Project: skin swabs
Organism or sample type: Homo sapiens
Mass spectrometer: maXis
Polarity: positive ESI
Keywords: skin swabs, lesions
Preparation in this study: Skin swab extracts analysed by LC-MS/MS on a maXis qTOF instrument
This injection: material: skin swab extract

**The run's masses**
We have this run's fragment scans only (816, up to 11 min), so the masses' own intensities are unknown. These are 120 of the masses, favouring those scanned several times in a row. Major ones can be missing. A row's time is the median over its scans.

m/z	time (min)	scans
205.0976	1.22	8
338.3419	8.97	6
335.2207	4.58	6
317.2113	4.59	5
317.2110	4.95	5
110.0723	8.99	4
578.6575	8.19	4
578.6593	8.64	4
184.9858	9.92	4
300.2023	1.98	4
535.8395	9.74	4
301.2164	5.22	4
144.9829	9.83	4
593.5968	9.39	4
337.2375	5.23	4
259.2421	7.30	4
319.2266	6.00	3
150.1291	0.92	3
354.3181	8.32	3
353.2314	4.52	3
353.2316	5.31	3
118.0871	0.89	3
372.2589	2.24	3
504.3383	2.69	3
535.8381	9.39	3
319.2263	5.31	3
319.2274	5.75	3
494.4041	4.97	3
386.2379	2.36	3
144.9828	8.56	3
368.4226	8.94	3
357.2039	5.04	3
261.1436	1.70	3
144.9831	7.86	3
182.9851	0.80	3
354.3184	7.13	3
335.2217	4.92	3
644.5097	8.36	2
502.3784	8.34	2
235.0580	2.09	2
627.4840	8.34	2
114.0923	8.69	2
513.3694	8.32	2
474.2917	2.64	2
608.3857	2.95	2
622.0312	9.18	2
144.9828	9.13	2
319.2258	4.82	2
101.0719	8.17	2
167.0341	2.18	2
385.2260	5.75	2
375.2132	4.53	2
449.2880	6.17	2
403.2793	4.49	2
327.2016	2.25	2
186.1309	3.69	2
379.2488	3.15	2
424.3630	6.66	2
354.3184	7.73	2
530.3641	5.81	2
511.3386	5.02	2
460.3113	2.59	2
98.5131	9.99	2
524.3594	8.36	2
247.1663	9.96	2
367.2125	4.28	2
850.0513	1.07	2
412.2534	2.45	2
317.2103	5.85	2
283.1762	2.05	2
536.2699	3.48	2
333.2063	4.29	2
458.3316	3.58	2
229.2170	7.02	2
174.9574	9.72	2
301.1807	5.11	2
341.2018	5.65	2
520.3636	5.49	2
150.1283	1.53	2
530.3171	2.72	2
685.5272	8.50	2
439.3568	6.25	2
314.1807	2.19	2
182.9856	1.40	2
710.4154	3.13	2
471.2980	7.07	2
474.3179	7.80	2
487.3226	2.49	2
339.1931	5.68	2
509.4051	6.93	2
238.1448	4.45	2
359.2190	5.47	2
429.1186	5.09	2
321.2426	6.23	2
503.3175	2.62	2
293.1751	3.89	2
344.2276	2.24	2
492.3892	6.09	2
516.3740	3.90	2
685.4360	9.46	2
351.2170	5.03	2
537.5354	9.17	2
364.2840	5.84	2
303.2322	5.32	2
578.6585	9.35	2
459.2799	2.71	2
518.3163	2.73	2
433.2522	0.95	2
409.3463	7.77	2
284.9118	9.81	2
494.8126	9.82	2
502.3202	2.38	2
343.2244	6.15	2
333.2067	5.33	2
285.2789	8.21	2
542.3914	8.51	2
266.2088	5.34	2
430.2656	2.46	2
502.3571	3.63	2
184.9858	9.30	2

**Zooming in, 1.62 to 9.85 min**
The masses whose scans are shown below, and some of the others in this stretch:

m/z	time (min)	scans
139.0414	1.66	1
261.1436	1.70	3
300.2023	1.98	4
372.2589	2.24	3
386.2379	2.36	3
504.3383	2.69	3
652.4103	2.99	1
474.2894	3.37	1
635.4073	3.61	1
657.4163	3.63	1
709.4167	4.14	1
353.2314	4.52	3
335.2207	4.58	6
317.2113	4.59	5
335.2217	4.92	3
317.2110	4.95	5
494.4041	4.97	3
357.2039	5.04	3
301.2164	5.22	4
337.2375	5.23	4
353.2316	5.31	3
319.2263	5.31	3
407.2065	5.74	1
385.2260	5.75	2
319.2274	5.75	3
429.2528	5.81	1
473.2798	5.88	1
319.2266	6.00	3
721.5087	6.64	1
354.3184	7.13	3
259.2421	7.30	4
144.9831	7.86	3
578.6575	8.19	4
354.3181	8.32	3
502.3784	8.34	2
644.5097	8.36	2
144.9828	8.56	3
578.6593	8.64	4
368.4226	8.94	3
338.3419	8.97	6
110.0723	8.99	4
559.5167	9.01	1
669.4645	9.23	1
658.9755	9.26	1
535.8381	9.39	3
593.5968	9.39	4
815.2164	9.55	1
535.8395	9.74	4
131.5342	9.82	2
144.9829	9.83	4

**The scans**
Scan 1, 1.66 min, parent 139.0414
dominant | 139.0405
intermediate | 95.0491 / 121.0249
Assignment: Ion C7H7O3+, likely [M+H]+ of C7H6O3; structure open. Confidence 0.85.
Candidates for C7H6O3 [M+H]+, with the chance of each: 0.08 3-hydroxybenzoic acid, O=C(O)c1cccc(O)c1; 0.04 4-Hydroxybenzoic acid, O=C(O)c1ccc(O)cc1; 0.88 none of these

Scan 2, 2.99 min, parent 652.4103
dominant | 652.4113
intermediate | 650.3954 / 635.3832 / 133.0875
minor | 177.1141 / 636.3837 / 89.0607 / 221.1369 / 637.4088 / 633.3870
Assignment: Mass differences fit NH3 to 635.3832. Tentative composition C28H62NO15+. Confidence 0.75.

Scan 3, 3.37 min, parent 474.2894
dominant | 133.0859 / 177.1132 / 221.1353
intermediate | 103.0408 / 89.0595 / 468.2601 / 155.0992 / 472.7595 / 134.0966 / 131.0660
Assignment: Small ions: 89.0595 C4H9O2+. Possible markers: 89.0595 (polyethylene glycol unit). No formula scored well. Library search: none.

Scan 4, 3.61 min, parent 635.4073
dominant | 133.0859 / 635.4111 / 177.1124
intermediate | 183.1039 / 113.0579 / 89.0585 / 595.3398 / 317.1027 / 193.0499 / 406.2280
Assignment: Small ions: 89.0585 C4H9O2+. Possible markers: 89.0585 (polyethylene glycol unit). No formula scored well. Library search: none.

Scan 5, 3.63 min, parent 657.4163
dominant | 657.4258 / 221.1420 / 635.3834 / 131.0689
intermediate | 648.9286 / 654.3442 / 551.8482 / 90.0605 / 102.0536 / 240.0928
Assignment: Small ions: 102.0536 C4H8NO2+. No formula scored well. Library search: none.

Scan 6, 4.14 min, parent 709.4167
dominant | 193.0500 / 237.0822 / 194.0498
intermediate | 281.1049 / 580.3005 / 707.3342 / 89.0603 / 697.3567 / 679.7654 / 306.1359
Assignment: Small ions: 89.0603 C4H9O2+. Possible markers: 89.0603 (polyethylene glycol unit). No formula scored well. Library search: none.

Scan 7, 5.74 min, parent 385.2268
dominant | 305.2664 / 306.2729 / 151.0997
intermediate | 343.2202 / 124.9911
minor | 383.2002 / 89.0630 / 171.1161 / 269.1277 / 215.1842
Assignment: Tentatively 2-[2-(2-undecoxyethoxy)ethoxy]ethyl hydrogen sulfate, CCCCCCCCCCCOCCOCCOCCOS(=O)(=O)O or a related isomer (C17H36O7S, [M+H]+). Confidence 0.50. Likely class: Organic sulfuric acids and derivatives. This scan alone may not settle the call.

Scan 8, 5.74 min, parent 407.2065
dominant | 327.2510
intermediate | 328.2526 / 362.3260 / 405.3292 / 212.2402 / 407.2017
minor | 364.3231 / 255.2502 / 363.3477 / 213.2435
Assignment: Appears at about the same time as scan 7, and together they fit one molecule, C17H36O7S, as [M+H]+ there and [M+Na]+ here. Mass differences fit SO3 to 327.2510. Tentatively 2-[2-(2-undecoxyethoxy)ethoxy]ethyl hydrogen sulfate, CCCCCCCCCCCOCCOCCOCCOS(=O)(=O)O or a related isomer (C17H36O7S, [M+Na]+). Confidence 0.52. Likely class: Organic sulfuric acids and derivatives. Another ion of the same compound would help confirm this.

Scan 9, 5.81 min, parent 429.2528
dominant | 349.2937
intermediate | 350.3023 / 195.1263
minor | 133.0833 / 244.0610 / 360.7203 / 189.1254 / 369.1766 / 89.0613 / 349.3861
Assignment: Mass differences fit SO3 to 349.2937. Small ions: 89.0613 C4H9O2+. No formula scored well. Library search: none.

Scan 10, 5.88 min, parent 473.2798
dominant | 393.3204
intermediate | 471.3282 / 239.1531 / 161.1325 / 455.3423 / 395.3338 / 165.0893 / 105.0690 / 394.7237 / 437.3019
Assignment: Mass differences fit HCl to 437.3019. No formula scored well. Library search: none.

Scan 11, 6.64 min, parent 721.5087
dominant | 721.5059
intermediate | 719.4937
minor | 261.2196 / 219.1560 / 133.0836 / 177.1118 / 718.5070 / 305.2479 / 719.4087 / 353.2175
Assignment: No formula scored well. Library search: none.

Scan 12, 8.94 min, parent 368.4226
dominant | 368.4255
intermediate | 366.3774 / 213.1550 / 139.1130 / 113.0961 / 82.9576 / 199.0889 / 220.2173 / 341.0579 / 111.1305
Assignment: Tentative composition C25H54N+. This scan alone may not settle the call. Much of the strong signal is not assigned to this ion.

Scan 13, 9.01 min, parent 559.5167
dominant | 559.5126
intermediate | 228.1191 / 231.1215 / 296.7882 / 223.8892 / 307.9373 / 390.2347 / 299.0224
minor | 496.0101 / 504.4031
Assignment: Tentative composition C34H68N2NaO2+. Another ion of the same compound would help confirm this.

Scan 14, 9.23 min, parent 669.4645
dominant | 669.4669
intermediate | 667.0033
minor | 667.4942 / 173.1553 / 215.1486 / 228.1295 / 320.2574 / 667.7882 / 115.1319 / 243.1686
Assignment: Small ions: 173.1553 C10H21O2+. No formula scored well. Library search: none.

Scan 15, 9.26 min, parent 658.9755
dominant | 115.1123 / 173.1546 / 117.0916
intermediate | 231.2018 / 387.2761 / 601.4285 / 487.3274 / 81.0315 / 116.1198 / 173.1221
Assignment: Small ions: 116.1198 C5H14N3+. No formula scored well. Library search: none.

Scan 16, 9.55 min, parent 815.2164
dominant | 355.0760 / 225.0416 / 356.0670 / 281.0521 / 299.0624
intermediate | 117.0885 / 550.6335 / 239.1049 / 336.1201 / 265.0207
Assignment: No formula scored well. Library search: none.

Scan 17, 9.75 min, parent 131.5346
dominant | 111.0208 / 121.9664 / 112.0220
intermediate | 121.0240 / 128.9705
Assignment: Reads as inorganic or metal-containing ion. This scan alone may not settle the call. Confidence 0.59.

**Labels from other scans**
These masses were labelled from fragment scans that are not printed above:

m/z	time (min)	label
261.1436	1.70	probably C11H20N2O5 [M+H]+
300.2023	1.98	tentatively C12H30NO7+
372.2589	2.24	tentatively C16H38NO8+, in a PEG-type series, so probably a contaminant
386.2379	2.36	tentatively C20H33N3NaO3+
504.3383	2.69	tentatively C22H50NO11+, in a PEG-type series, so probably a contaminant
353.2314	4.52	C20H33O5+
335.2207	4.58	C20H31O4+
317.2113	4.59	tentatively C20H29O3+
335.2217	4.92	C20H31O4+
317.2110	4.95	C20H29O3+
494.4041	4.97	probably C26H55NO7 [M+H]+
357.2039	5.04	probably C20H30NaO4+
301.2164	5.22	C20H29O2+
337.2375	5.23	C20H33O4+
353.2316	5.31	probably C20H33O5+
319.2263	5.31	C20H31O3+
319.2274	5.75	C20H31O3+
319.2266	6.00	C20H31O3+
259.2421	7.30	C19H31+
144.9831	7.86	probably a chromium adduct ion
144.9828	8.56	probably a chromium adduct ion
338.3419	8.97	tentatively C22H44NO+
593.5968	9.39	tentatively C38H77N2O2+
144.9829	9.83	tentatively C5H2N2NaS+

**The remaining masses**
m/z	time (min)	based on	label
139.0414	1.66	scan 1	probably C7H6O3 [M+H]+
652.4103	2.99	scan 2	tentatively C28H62NO15+
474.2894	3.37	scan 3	not assigned
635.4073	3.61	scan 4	not assigned
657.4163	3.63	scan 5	not assigned
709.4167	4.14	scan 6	not assigned
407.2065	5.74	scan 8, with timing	probably [M+Na]+ of the molecule that gives 385.2260 (C17H36O7S), usually a lab contaminant
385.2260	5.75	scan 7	tentatively 2-[2-(2-undecoxyethoxy)ethoxy]ethyl hydrogen sulfate or an isomer, C17H36O7S [M+H]+, usually a lab contaminant
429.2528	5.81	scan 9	not assigned
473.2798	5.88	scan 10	not assigned
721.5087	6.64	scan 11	not assigned
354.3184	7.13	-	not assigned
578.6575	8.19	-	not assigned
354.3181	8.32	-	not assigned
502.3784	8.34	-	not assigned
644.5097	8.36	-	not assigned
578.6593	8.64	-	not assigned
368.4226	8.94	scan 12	tentatively C25H54N+ (the spectrum may be mixed)
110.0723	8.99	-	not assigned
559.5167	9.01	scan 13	tentatively C34H68N2NaO2+
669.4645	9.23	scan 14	not assigned
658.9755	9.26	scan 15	not assigned
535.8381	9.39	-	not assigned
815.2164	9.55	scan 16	not assigned
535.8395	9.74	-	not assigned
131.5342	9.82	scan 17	probably an inorganic or metal-containing ion

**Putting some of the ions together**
- At 5.75 min, 2 masses probably come from one molecule, tentatively 2-[2-(2-undecoxyethoxy)ethoxy]ethyl hydrogen sulfate or an isomer (C17H36O7S), usually a lab contaminant: 385.2260 [M+H]+ and 407.2065 [M+Na]+.